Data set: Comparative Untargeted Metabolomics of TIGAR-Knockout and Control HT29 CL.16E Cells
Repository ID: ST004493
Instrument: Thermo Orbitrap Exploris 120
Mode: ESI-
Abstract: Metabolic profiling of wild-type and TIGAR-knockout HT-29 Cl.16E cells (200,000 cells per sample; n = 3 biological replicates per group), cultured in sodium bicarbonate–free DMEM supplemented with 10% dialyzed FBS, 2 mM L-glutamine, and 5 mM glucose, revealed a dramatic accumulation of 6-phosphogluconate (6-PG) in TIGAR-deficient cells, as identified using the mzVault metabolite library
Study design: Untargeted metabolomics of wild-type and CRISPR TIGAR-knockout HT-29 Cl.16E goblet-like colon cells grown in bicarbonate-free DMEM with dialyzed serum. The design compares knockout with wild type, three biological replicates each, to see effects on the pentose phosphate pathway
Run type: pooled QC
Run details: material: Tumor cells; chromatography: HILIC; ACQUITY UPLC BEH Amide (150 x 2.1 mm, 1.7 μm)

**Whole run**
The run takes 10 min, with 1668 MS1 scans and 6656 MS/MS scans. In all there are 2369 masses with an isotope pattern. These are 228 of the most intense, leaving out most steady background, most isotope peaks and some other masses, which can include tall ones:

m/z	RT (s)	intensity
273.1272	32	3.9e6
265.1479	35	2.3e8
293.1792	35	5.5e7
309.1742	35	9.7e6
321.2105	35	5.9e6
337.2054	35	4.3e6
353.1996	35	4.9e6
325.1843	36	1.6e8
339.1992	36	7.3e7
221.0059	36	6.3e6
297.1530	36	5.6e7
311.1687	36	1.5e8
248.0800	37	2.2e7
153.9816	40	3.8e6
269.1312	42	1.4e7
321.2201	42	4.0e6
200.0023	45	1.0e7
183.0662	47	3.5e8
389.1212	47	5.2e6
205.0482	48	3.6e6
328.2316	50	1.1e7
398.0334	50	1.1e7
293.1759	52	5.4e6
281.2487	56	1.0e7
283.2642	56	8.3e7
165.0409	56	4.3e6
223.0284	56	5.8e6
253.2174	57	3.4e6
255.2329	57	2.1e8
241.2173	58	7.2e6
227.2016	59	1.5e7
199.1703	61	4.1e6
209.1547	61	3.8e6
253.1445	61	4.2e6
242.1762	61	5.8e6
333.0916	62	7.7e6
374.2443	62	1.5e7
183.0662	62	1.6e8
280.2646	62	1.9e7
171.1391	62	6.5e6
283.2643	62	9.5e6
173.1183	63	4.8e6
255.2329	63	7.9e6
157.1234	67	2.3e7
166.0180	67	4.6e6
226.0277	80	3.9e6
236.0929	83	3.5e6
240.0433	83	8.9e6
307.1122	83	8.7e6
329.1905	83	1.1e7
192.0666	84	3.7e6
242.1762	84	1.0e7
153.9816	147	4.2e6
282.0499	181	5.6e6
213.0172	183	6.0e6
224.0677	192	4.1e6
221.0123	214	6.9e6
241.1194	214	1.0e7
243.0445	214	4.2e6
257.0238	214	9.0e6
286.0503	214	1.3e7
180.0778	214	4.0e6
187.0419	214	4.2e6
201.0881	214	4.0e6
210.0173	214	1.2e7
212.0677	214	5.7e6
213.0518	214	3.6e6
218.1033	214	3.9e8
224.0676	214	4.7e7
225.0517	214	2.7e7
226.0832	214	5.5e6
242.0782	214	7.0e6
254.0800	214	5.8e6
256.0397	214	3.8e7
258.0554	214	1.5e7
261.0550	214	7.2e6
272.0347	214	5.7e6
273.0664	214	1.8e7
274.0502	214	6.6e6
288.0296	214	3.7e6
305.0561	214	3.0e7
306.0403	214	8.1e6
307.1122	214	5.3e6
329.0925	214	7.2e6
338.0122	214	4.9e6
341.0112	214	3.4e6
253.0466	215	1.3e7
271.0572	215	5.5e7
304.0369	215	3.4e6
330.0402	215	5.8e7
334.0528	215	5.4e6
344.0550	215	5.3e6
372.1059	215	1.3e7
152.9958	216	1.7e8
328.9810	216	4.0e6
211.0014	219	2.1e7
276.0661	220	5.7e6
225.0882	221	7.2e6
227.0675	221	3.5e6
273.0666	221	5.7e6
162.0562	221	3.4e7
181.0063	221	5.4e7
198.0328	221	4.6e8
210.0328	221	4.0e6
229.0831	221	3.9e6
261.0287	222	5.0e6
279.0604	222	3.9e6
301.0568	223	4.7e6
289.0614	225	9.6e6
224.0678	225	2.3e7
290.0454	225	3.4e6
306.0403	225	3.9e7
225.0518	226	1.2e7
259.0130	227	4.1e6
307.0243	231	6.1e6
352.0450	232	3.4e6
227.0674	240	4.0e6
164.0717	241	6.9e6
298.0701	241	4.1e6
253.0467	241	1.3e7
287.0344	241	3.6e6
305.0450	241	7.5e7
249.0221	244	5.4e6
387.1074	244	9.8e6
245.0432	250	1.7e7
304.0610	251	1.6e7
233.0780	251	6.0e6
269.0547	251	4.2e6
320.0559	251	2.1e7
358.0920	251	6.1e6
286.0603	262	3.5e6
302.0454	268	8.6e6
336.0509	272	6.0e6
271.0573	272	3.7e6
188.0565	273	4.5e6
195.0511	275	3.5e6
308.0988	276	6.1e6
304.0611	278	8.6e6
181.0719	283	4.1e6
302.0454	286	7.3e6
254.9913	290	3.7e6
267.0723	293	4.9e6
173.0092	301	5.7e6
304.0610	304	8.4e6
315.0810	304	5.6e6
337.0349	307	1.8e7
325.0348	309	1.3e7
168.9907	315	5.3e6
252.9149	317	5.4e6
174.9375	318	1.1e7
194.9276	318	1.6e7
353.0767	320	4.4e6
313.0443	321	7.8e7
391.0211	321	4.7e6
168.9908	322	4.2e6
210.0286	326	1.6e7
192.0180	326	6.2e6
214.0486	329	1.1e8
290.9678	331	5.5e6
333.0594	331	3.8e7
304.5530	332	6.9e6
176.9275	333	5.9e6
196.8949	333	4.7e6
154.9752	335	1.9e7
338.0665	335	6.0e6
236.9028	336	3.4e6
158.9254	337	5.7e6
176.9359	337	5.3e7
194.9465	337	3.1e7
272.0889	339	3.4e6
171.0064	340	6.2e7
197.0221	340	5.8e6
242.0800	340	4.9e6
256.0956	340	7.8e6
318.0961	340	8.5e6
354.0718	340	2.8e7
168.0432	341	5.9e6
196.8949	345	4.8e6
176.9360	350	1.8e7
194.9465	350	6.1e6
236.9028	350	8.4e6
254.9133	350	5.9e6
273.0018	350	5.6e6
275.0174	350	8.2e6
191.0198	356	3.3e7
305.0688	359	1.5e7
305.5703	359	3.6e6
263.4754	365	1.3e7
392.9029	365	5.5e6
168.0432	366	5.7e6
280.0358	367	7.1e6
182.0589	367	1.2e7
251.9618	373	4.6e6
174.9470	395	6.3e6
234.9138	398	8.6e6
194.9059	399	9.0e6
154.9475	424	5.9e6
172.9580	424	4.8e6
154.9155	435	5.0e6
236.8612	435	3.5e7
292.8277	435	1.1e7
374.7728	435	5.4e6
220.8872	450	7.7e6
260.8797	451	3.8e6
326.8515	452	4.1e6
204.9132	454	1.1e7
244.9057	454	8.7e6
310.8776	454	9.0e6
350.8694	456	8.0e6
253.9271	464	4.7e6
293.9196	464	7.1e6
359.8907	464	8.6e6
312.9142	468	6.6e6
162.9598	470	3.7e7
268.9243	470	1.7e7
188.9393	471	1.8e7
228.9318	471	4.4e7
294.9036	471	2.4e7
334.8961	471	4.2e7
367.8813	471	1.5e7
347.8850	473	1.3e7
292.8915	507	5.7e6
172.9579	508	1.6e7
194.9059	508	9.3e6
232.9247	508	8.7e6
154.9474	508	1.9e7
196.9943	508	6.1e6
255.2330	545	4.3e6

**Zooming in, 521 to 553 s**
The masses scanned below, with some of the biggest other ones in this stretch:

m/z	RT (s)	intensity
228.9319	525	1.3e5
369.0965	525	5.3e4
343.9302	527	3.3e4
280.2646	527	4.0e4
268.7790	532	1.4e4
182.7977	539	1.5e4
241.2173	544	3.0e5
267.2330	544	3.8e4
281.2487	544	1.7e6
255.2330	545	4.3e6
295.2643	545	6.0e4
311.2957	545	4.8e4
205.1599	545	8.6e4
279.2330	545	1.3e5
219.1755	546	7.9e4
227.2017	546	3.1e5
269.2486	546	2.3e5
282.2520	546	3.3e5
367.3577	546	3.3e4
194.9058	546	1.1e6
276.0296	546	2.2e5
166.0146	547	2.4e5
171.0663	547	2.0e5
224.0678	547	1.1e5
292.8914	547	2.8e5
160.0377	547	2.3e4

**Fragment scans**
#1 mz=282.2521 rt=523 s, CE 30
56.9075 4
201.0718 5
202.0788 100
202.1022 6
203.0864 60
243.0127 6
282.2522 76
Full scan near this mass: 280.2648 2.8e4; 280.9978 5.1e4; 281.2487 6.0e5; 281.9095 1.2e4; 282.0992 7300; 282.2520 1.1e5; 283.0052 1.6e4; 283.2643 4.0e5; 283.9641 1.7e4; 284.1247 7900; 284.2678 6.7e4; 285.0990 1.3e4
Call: The ion is C18H33O2-. The selected precursor is its M+1 isotope peak.

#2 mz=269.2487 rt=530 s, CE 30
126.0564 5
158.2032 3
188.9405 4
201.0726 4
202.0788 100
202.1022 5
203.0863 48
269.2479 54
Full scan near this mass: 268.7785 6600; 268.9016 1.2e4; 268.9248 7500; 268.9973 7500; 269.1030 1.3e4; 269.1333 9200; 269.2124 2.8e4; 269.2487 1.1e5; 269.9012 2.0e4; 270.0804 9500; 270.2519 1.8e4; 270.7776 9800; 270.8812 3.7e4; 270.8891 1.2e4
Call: Tentative composition C17H33O2-. Much of the strong signal is not assigned to this ion.

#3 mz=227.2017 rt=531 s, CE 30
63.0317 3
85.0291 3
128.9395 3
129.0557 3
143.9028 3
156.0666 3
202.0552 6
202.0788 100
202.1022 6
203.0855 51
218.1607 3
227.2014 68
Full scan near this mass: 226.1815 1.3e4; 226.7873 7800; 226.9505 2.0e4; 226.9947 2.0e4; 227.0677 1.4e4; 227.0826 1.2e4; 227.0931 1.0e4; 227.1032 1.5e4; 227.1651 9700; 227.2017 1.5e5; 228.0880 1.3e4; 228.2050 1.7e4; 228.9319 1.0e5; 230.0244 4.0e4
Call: Tentative composition C14H27O2-. Much of the strong signal is not assigned to this ion.

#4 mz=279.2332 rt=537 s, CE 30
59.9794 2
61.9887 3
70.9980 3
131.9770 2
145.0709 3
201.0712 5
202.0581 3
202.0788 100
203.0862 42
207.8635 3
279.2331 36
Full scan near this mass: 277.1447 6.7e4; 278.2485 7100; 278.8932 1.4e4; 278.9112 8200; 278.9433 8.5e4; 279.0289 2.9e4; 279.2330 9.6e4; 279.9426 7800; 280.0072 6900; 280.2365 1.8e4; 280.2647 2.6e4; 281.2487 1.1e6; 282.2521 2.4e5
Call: Tentative composition C18H31O2-. Much of the strong signal is not assigned to this ion. The spectrum may be mixed.

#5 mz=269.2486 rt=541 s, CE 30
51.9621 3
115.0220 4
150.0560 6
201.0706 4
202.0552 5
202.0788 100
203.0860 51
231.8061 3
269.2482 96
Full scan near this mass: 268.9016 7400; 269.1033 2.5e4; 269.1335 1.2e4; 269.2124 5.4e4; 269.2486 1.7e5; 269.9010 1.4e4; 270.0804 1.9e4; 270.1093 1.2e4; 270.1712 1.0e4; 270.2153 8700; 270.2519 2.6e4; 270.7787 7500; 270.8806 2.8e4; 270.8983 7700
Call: Tentative composition C17H33O2-. Much of the strong signal is not assigned to this ion.

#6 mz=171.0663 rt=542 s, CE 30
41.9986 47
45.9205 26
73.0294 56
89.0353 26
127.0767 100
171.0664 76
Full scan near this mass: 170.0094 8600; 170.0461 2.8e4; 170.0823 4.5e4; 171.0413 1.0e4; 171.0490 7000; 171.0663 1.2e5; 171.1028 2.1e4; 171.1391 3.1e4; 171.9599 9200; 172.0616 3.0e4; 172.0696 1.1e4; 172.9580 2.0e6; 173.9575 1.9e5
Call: C8H11O4-; most likely C8H12O4 as [M-H]-. No structure assigned.
Peak assignments: 171.0664 C8H11O4- precursor; 127.0767 C7H11O2-; 73.0294 C3H5O2-
Structure candidates for C8H12O4 [M-H]-, most likely first: 2,5-dimethylhex-2-enedioic acid, CC(=CCC(C)C(=O)O)C(=O)O, p=15%; 1,3-Cyclohexanedicarboxylic acid, O=C(O)C1CCCC(C(=O)O)C1, p=7%; 1,2,3-trimethylcyclopropane-1,2-dicarboxylic acid, CC1C(C)(C(=O)O)C1(C)C(=O)O, p=6%; not listed, p=72%

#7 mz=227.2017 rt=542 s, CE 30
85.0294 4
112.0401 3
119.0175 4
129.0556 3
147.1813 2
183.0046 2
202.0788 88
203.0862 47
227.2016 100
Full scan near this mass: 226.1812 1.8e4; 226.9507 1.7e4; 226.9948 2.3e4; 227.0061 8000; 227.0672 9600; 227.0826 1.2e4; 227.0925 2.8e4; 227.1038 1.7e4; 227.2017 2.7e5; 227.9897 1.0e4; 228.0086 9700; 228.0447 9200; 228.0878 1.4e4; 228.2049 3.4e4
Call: Tentative composition C14H27O2-. Much of the strong signal is not assigned to this ion.

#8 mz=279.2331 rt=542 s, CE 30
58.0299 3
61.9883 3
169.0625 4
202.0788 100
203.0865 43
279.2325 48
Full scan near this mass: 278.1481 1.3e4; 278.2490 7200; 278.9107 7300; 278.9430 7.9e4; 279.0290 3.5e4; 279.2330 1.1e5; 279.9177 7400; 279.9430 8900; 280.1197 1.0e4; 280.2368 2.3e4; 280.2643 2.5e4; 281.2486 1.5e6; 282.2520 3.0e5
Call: Tentative composition C18H31O2-. Much of the strong signal is not assigned to this ion. The spectrum may be mixed.

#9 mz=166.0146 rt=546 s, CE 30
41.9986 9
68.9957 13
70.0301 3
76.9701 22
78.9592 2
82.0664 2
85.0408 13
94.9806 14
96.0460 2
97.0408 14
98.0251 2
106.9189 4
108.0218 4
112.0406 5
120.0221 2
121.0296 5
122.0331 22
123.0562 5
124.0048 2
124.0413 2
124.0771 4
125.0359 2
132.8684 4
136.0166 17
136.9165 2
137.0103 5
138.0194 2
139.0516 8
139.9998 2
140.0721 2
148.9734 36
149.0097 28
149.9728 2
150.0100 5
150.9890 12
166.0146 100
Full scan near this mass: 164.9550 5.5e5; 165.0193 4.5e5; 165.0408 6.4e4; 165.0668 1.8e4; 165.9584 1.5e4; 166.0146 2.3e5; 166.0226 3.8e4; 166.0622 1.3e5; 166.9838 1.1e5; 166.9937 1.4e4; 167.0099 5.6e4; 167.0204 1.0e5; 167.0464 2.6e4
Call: Not annotated. The spectrum may be mixed.

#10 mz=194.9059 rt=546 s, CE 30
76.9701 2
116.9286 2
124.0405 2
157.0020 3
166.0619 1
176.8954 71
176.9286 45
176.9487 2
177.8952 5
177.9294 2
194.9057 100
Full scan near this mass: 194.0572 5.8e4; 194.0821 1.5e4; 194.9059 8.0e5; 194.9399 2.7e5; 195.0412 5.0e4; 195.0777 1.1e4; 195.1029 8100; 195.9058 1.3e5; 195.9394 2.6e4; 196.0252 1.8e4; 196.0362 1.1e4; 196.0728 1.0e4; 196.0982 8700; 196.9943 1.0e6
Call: Likely inorganic or metal-containing ion.

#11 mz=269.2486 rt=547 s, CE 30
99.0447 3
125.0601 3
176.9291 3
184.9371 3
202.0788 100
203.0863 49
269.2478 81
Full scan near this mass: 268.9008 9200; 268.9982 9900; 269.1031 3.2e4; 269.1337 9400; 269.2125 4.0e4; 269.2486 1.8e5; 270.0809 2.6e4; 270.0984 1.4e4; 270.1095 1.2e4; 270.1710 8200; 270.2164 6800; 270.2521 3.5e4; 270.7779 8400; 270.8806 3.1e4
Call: Tentative composition C17H33O2-. Much of the strong signal is not assigned to this ion.

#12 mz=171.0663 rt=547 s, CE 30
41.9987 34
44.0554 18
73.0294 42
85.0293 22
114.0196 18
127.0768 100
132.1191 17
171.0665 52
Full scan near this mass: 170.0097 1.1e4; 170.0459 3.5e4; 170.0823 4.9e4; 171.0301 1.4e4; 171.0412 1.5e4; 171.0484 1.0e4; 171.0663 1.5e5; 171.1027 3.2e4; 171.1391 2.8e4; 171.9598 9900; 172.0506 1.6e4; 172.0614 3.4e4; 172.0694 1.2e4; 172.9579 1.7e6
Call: The ion is C8H11O4-.
Peak assignments: 171.0665 C8H11O4- precursor; 127.0768 C7H11O2-; 85.0293 C4H5O2-; 73.0294 C3H5O2-

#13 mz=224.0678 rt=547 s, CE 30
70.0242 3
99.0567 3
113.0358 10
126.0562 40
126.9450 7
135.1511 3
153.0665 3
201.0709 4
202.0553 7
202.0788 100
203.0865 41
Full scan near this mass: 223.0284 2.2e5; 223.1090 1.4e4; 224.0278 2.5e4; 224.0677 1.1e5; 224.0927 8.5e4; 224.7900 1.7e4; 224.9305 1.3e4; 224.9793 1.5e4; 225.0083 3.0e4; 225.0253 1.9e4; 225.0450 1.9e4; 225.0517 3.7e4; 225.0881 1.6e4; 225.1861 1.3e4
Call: Small ions: 126.0562 C6H8NO2-, 113.0358 C4H5N2O2-. The spectrum may be mixed.

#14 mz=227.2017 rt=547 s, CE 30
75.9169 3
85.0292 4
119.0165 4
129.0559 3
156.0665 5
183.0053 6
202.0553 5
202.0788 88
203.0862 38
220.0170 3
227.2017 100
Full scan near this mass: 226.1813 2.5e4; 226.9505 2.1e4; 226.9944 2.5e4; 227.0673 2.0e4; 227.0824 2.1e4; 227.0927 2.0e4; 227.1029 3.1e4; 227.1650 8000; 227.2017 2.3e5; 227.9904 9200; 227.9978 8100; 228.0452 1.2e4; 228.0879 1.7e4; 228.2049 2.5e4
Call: Tentative composition C14H27O2-. Much of the strong signal is not assigned to this ion.

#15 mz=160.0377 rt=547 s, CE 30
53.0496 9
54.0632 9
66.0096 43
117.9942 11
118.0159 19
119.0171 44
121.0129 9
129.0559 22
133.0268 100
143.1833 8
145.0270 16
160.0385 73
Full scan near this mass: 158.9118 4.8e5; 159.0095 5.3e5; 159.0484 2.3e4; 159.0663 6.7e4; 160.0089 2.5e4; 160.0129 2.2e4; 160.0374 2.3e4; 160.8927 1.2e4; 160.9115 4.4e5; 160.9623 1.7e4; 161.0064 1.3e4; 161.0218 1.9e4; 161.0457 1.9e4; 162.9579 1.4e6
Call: C5H2N7-; most likely C5H3N7 as [M-H]-. No structure assigned. The spectrum may be mixed.
Structure candidates for C5H3N7 [M-H]-, most likely first: N#CNc1nc(N)nc(C#N)n1 (in silico), p=6%; [4-(cyanoamino)-1,3,5-triazin-2-yl]cyanamide, N#CNc1ncnc(NC#N)n1, p=6%; not listed, p=88%

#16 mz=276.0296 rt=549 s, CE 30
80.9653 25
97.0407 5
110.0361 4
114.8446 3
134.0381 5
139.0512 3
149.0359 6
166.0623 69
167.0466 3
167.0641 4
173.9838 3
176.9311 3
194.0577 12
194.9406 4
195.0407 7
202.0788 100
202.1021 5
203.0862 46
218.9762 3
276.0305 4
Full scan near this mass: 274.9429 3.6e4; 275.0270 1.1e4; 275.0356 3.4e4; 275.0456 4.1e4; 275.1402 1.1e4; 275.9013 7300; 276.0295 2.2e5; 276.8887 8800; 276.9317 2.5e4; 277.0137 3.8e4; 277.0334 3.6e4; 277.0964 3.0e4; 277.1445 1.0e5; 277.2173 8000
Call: Tentative composition C8H10N3O6S-. Much of the strong signal is not assigned to this ion.

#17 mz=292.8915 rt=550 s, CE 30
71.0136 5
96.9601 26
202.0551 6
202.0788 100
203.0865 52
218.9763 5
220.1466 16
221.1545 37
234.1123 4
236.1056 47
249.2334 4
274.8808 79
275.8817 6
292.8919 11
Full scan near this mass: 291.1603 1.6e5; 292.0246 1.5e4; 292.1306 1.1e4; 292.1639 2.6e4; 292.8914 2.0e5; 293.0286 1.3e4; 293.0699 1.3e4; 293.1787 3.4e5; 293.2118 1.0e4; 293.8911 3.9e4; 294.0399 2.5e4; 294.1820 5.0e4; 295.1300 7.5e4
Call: Neutral losses: H2O to 274.8808. Small ions: 71.0136 C3H3O2-. The spectrum may be mixed.

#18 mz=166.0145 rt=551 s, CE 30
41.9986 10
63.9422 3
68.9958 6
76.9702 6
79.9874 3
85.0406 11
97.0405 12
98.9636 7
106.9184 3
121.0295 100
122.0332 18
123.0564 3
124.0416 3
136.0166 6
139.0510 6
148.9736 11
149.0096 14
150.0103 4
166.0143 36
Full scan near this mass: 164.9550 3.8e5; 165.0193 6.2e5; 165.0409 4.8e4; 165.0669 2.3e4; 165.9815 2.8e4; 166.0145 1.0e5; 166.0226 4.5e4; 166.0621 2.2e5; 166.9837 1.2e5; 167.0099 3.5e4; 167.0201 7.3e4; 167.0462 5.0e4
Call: No annotation. The spectrum may be mixed.

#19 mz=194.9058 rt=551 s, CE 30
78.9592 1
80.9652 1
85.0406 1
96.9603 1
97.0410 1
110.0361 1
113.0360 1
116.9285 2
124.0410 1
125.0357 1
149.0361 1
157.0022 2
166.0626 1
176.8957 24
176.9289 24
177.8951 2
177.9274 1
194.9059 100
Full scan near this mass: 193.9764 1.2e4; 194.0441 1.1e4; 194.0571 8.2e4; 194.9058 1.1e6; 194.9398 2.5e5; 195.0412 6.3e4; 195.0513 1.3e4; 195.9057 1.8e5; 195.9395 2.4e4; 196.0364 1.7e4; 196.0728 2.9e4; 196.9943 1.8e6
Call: Likely inorganic or metal-containing ion.

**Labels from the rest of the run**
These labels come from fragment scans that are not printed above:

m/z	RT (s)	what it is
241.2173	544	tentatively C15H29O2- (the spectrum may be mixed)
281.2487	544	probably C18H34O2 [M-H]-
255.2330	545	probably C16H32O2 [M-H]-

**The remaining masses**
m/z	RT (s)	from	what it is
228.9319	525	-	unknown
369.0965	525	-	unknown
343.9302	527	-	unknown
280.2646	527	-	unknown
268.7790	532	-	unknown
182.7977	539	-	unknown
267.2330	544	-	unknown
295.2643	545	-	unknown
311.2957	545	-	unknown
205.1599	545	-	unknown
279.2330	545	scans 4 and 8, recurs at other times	tentatively C18H31O2- (the spectrum may be mixed) (perhaps background, or a peak's tail)
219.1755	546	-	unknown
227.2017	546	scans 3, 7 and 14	tentatively C14H27O2- (the spectrum may be mixed)
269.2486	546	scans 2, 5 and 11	tentatively C17H33O2- (the spectrum may be mixed)
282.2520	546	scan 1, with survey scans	probably an isotope peak of 281.2487
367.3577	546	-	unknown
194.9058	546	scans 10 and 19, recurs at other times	probably an inorganic or metal-containing ion (perhaps background, or a peak's tail)
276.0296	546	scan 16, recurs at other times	tentatively C8H10N3O6S- (the spectrum may be mixed) (perhaps background, or a peak's tail)
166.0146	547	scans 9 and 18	unknown
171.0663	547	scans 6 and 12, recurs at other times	probably C8H12O4 [M-H]- (perhaps background, or a peak's tail)
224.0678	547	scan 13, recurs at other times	unknown (perhaps background, or a peak's tail)
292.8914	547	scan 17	unknown
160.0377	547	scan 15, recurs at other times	probably C5H3N7 [M-H]- (the spectrum may be mixed) (perhaps background, or a peak's tail)